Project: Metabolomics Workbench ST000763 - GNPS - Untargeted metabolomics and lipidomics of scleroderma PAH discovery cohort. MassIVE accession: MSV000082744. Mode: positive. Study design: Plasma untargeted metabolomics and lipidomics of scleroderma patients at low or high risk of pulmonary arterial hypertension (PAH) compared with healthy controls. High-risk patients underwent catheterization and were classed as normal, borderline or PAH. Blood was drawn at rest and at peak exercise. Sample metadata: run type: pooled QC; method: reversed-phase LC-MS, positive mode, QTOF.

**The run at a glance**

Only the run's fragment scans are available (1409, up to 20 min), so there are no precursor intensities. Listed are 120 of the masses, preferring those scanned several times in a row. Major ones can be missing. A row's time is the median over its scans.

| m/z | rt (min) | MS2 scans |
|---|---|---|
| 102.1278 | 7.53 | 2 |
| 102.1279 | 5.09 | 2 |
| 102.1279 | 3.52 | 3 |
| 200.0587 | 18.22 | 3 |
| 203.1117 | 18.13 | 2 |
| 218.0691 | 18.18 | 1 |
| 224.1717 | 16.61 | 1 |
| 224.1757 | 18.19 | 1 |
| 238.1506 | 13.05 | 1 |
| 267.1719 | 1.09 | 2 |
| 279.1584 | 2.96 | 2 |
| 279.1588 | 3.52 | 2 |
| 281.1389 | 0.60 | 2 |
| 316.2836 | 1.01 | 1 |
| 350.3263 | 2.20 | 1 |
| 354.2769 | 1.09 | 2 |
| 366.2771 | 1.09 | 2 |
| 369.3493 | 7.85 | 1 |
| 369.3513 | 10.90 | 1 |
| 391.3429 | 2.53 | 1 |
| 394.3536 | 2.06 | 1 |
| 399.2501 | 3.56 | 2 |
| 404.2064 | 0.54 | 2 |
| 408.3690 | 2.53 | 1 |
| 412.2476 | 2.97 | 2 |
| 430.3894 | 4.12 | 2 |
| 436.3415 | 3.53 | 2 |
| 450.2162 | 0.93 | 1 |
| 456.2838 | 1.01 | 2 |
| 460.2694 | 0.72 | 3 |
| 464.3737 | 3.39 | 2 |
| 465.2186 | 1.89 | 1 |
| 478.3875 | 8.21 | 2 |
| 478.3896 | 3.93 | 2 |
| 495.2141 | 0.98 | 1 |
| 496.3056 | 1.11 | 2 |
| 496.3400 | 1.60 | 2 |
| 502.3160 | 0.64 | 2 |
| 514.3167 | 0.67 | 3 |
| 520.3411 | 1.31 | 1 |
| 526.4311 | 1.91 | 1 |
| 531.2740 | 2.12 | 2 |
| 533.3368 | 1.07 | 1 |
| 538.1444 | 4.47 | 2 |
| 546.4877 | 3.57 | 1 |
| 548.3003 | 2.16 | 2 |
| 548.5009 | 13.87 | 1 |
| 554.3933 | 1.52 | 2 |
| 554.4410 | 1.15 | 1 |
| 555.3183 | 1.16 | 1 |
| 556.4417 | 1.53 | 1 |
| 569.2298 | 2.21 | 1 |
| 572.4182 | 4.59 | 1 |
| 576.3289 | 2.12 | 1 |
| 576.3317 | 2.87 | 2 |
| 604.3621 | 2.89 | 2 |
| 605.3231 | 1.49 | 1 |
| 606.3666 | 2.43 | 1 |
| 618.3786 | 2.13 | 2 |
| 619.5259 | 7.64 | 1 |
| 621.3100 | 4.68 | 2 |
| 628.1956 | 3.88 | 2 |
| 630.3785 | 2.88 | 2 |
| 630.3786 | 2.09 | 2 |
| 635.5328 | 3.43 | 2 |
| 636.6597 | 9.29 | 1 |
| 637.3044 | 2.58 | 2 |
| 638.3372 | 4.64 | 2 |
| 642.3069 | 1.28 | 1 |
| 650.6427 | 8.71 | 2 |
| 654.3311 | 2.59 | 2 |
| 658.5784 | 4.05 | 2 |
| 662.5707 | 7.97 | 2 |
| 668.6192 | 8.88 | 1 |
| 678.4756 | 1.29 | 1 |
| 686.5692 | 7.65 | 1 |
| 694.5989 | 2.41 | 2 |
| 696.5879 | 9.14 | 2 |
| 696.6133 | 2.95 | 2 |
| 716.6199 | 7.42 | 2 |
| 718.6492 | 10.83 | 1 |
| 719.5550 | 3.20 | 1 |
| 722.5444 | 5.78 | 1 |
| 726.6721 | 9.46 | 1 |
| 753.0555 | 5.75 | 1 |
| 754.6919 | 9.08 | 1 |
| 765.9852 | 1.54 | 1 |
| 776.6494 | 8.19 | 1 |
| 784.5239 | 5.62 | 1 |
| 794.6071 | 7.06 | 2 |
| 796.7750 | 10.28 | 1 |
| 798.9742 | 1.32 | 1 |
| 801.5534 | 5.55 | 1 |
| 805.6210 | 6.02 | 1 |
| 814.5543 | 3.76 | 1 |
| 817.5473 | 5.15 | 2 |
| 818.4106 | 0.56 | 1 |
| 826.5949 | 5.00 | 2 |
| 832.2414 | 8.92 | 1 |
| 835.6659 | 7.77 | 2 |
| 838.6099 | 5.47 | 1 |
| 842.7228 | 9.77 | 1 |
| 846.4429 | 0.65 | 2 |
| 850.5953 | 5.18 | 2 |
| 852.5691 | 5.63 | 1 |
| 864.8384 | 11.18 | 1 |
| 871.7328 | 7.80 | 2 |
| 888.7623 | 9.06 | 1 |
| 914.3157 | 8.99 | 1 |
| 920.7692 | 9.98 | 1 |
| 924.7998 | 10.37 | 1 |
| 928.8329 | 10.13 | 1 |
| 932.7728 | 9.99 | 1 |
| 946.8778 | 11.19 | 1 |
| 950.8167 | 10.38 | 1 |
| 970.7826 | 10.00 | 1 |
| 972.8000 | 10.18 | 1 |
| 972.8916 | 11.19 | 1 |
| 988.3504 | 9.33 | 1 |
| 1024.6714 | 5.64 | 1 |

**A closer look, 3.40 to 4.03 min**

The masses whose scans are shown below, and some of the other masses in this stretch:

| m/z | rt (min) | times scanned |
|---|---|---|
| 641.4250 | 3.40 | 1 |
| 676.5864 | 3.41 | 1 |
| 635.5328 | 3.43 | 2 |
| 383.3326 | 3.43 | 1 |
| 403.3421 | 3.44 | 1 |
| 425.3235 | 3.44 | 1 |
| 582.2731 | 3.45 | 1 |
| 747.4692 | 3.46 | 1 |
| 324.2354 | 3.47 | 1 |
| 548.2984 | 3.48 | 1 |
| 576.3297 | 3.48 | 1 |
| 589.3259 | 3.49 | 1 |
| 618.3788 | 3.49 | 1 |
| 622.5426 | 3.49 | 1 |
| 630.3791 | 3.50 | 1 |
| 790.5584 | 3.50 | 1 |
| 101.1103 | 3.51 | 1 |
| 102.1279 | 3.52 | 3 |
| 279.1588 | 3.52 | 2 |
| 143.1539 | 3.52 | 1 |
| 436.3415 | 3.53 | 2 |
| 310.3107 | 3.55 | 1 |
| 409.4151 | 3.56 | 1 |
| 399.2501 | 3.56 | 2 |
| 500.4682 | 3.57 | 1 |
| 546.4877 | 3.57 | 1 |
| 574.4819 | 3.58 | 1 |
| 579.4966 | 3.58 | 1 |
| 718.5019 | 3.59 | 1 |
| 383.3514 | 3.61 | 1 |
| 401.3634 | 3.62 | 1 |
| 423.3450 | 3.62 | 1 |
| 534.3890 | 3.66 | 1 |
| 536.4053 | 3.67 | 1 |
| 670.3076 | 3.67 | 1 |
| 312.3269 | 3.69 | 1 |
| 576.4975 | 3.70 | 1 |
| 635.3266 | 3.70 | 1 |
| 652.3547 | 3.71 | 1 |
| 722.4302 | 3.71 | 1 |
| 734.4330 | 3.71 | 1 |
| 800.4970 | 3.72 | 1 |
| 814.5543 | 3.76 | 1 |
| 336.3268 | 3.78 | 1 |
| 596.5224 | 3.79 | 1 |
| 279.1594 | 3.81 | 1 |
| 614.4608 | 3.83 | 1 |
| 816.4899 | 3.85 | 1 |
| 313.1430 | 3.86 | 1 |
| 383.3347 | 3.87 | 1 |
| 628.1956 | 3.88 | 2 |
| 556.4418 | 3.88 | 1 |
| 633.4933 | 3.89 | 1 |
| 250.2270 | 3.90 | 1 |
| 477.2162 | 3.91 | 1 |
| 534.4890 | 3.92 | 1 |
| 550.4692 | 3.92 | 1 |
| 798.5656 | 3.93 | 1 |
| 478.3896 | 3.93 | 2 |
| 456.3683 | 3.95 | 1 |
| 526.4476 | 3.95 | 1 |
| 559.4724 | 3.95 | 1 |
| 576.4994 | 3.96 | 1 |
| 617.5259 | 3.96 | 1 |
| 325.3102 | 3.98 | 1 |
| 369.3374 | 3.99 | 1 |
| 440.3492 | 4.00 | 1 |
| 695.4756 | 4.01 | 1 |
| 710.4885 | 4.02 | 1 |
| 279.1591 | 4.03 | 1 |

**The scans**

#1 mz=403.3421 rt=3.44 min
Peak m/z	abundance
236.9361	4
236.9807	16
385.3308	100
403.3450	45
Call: Likely formula C23H46O5 ([M+H]+, ion C23H47O5+). This scan alone may not settle the call.
Peaks: 385.3308 C23H45O4+ (H2O lost); 403.3450 C23H47O5+ (precursor)
Structure candidates for C23H46O5 [M+H]+, most likely first: [3-hydroxy-2,2-bis(hydroxymethyl)propyl] octadecanoate, CCCCCCCCCCCCCCCCCC(=O)OCC(CO)(CO)CO 13%; CC(CCC(C(=O)OCC(CO)(CO)CO)C(C)CC(C)(C)C)CC(C)(C)C 3%; not listed 84%

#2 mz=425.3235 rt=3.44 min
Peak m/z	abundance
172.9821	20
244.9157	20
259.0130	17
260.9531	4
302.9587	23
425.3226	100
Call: Appears at about the same time as scan 1, and the two masses fit one molecule, C23H46O5, as [M+H]+ there and [M+Na]+ here. That would make the ion C23H46NaO5+.

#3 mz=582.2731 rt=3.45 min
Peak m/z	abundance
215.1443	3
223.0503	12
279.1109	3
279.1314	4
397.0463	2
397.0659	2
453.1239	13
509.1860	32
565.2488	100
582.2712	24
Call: Best ion formula, uncertain: C29H46NO7P2+.
Peaks: 223.0503 C4H17O6P2+; 453.1239 C21H27O7P2+; 509.1860 C25H35O7P2+ (C4H11N lost); 565.2488 C29H43O7P2+ (NH3 lost); 582.2712 C29H46NO7P2+ (precursor)

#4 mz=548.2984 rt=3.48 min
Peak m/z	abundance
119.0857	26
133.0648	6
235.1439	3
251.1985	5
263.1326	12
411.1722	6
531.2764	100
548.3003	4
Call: Likely formula C33H38O6 ([M+NH4]+, ion C33H42NO6+).
Peaks: 119.0857 C9H11+; 133.0648 C9H9O+; 263.1326 C18H17NO+•; 531.2764 C33H39O6+ (NH3 lost); 548.3003 C33H42NO6+ (precursor)

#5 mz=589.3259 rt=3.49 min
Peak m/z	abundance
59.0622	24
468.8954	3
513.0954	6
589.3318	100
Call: Best ion formula, uncertain: C35H45N2O6+. Another ion of the same compound would help confirm this.

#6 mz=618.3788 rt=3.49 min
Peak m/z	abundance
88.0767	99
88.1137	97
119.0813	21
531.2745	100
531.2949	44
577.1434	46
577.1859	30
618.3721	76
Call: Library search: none. No confident formula. Fragments with one fitting formula: 119.0813 C4H11N2O2+, 88.0767 C4H10NO+.

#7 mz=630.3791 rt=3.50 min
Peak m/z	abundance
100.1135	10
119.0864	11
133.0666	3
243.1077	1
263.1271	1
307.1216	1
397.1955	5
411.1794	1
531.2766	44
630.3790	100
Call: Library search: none. No confident formula. Fragments with one fitting formula: 119.0864 C9H11+, 100.1135 C6H14N+.

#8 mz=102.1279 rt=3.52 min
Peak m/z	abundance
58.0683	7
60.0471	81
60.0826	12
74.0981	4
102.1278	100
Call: Best ion formula, uncertain: C6H16N+.

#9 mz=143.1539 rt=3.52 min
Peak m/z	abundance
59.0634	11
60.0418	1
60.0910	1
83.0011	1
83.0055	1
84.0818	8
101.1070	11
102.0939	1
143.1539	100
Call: Likely formula C8H18N2 ([M+H]+, ion C8H19N2+). Class: Organonitrogen compounds.
Peaks: 84.0818 C5H10N+ (C3H9N lost); 101.1070 C5H13N2+ (C3H6 lost); 143.1539 C8H19N2+ (precursor)
Structure candidates for C8H18N2 [M+H]+, most likely first: N,N'-di(propan-2-yl)ethene-1,2-diamine, CC(C)NC=CNC(C)C 6%; N,N'-di(propan-2-yl)ethanimidamide, CC(=NC(C)C)NC(C)C 6%; not listed 88%

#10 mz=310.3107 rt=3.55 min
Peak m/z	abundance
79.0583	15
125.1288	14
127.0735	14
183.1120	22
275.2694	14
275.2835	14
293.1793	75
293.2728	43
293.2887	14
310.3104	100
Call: Best ion formula, uncertain: C20H40NO+. This scan alone may not settle the call.

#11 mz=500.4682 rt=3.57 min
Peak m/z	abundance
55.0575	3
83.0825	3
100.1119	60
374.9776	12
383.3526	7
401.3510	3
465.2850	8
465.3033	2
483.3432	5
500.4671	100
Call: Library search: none. Tentative formulas, best first: C30H62NO4+ 0.58. Under C30H62NO4+: peaks explained: 383.3526 C24H47O3+, 100.1119 C6H14N+.

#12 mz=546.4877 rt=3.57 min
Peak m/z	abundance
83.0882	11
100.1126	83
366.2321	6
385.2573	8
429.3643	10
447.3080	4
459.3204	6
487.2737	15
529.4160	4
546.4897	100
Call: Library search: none. Tentative formulas, best first: C35H64NO3+ 0.38. Fragments with one fitting formula: 100.1126 C6H14N+.

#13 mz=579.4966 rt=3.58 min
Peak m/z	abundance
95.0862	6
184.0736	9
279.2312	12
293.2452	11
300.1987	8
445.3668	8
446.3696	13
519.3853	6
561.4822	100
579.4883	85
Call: Best ion formula, uncertain: C36H67O5+.

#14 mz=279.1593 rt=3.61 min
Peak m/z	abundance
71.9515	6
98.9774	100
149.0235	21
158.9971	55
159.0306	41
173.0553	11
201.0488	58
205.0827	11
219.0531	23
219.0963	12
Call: Probably not a sample metabolite as such: calcium adduct ion, CaC10H27N2O4+.

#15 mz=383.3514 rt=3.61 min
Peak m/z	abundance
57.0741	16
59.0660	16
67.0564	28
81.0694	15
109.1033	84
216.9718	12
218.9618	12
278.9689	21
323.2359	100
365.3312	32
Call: Best ion formula, uncertain: C24H47O3+.

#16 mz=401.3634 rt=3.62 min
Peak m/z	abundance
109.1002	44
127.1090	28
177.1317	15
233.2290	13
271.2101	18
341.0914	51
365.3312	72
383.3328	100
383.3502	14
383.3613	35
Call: Ion formula C24H49O4+; adduct and structure open. This scan alone may not settle the call.

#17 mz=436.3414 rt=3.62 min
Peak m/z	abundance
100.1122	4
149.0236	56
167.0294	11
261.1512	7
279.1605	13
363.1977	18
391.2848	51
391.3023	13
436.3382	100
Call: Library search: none. No confident formula. Neutral losses: C2H7N to 391.2848. Fragments with one fitting formula: 100.1122 C6H14N+.

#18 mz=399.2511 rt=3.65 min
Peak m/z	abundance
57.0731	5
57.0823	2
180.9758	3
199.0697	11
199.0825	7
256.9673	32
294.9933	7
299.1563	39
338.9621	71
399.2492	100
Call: Best ion formula, uncertain: C18H40O7P+. Much of the strong signal is not assigned to this ion.

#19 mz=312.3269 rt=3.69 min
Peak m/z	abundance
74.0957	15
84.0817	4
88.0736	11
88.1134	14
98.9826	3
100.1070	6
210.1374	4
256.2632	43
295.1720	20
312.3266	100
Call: Likely formula C20H41NO ([M+H]+, ion C20H42NO+).
Peaks: 74.0957 C4H12N+; 84.0817 C5H10N+; 88.1134 C5H14N+; 256.2632 C16H34NO+ (C4H8 lost); 312.3266 C20H42NO+ (precursor)
Structure candidates for C20H41NO [M+H]+, most likely first: N-butylhexadecanamide, CCCCCCCCCCCCCCCC(=O)NCCCC 42%; Palmitamide, N-isobutyl-, CCCCCCCCCCCCCCCC(=O)NCC(C)C 3%; not listed 55%

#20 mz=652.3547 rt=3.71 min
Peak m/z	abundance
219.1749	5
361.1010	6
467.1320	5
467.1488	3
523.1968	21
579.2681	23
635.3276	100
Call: Best ion formula, uncertain: C34H56NO7P2+.
Peaks: 219.1749 C15H23O+; 579.2681 C30H45O7P2+ (C4H11N lost); 635.3276 C34H53O7P2+ (NH3 lost)

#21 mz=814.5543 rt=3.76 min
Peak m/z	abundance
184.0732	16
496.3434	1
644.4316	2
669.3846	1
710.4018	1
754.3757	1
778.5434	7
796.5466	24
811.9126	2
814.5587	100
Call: Best ion formula, uncertain: C44H81NO10P+.
Peaks: 184.0732 C5H15NO4P+; 496.3434 C24H51NO7P+; 644.4316 C34H63NO8P+; 778.5434 C44H77NO8P+ (2 H2O lost); 796.5466 C44H79NO9P+ (H2O lost); 814.5587 C44H81NO10P+ (precursor)

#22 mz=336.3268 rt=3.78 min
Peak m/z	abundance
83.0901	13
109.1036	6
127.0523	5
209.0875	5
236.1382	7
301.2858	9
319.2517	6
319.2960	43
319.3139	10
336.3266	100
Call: Ion formula C22H42NO+; adduct and structure open. This scan alone may not settle the call.

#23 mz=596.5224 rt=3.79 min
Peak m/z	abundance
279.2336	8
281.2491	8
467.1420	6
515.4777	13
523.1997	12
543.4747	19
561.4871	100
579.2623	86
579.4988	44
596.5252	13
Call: Best ion formula, uncertain: C36H70NO5+. Another ion of the same compound would help confirm this.
Peaks: 279.2336 C18H31O2+; 281.2491 C18H33O2+; 561.4871 C36H65O4+ (H2O + NH3 lost); 579.4988 C36H67O5+ (NH3 lost); 596.5252 C36H70NO5+ (precursor)

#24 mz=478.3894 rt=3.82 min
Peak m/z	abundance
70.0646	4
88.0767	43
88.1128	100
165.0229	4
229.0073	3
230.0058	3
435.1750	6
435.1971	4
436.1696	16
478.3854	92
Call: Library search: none. Tentative formulas, best first: C29H52NO4+ 0.68. The first would be C29H51NO4 as [M+H]+. Under C29H52NO4+: assigned ions: 88.1128 C5H14N+, 88.0767 C4H10NO+, 70.0646 C4H8N+.

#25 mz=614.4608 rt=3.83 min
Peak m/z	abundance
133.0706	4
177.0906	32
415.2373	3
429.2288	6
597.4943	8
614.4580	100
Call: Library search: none. Tentative formulas, best first: C34H64NO8+ 0.14.

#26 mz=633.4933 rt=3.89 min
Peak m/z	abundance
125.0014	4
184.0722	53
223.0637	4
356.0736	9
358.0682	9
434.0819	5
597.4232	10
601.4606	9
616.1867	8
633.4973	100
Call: Ion formula C34H70N2O6P+; adduct and structure open. This scan alone may not settle the call.

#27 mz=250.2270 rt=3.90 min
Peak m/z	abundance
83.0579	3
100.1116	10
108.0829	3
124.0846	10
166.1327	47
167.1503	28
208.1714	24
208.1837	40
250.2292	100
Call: Best ion formula, uncertain: C15H28N3+. This scan alone may not settle the call.

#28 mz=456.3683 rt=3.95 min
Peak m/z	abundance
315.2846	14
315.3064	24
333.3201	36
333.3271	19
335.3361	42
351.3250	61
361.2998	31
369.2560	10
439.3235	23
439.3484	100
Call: Ion formula C26H50NO5+; adduct and structure open. This scan alone may not settle the call.

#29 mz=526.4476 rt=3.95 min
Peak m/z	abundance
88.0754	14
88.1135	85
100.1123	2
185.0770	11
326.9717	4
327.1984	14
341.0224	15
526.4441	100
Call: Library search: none. Tentative formulas, best first: C31H60NO5+ 0.49. Fragments with one fitting formula: 88.1135 C5H14N+, 88.0754 C4H10NO+.

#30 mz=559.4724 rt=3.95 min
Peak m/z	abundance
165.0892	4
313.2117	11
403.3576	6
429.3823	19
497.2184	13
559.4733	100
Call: Ion formula C36H63O4+; adduct and structure open. Another ion of the same compound would help confirm this.

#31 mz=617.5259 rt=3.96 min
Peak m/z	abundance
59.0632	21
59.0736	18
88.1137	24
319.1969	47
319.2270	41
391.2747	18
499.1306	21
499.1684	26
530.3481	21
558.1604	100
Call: Ion formula C38H69N2O4+; adduct and structure open. Another ion of the same compound would help confirm this.

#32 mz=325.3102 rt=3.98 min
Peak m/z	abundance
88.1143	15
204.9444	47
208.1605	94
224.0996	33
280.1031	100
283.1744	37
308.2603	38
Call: Best ion formula, uncertain: C21H41O2+. This scan alone may not settle the call.

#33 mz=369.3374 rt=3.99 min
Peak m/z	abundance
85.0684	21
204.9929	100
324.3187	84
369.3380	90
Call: Best ion formula, uncertain: C23H45O3+. This scan alone may not settle the call.

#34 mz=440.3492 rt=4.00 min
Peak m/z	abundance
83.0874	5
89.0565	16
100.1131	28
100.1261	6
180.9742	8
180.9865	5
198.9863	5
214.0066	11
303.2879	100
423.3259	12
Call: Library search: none. Tentative formulas, best first: C24H46N3O4+ 0.46. Neutral losses: NH3 to 423.3259. Fragments with one fitting formula: 100.1131 C6H14N+.

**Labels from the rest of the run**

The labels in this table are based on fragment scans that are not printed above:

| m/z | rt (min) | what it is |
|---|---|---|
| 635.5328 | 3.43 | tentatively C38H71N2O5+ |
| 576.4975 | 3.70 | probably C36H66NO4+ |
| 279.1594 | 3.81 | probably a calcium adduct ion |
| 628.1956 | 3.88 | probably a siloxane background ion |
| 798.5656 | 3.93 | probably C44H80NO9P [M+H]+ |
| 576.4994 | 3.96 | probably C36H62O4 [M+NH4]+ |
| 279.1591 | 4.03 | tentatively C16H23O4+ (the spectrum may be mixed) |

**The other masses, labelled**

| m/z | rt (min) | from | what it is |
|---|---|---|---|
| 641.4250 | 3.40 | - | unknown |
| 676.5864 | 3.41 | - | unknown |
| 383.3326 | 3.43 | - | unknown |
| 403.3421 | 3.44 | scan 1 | probably C23H46O5 [M+H]+ |
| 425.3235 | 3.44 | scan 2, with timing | probably [M+Na]+ of the molecule that gives 403.3421 (C23H46O5) |
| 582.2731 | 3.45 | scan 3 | tentatively C29H46NO7P2+ |
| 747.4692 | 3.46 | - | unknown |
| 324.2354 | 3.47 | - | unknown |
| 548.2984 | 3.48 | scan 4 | probably C33H38O6 [M+NH4]+ |
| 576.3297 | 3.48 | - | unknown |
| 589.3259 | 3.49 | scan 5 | tentatively C35H45N2O6+ |
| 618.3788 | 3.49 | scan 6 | unknown |
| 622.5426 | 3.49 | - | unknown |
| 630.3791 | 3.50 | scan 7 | unknown |
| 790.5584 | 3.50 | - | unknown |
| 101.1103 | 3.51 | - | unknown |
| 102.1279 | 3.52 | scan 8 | tentatively C6H16N+ |
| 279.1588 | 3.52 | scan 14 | probably a calcium adduct ion |
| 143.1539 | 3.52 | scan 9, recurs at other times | probably C8H18N2 [M+H]+ (perhaps background, or a peak's tail) |
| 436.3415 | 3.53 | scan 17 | unknown |
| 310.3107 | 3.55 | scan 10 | tentatively C20H40NO+ |
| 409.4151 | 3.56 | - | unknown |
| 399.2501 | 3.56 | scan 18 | tentatively C18H40O7P+ (the spectrum may be mixed) |
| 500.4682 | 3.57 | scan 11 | unknown |
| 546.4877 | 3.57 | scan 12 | unknown |
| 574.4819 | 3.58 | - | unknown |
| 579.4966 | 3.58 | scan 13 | tentatively C36H67O5+ |
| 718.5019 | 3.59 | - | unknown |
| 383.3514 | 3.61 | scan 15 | tentatively C24H47O3+ |
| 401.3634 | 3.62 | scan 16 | probably C24H49O4+ |
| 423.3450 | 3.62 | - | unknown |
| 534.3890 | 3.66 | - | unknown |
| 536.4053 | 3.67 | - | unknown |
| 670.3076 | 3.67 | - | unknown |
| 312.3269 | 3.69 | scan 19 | probably C20H41NO [M+H]+ |
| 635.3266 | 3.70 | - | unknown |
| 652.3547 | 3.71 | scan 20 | tentatively C34H56NO7P2+ |
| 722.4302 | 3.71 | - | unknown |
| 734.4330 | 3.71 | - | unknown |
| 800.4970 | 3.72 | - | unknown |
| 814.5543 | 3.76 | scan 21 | tentatively C44H81NO10P+ |
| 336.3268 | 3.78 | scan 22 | probably C22H42NO+ |
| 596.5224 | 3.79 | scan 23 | tentatively C36H70NO5+ |
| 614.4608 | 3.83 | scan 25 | unknown |
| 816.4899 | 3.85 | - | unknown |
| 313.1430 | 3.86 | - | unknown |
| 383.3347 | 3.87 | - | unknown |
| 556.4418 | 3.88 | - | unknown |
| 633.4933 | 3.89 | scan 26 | probably C34H70N2O6P+ |
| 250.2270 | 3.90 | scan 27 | tentatively C15H28N3+ |
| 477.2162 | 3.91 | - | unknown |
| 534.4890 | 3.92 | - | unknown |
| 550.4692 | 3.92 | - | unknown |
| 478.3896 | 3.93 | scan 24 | unknown |
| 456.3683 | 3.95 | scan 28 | probably C26H50NO5+ |
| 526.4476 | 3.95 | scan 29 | unknown |
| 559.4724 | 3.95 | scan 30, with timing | probably [M+H]+ of the molecule that gives 576.4994 (C36H62O4) |
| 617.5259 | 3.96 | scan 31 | probably C38H69N2O4+ |
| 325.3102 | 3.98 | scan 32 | tentatively C21H41O2+ |
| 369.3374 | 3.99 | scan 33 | tentatively C23H45O3+ |
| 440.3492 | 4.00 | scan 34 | unknown |
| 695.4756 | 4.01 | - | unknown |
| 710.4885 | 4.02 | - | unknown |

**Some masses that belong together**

- At 3.44 min, 2 masses probably come from one molecule, C23H46O5: 403.3421 [M+H]+ and 425.3235 [M+Na]+.
- At 3.96 min, 2 masses probably come from one molecule, C36H62O4: 576.4994 [M+NH4]+ and 559.4724 [M+H]+.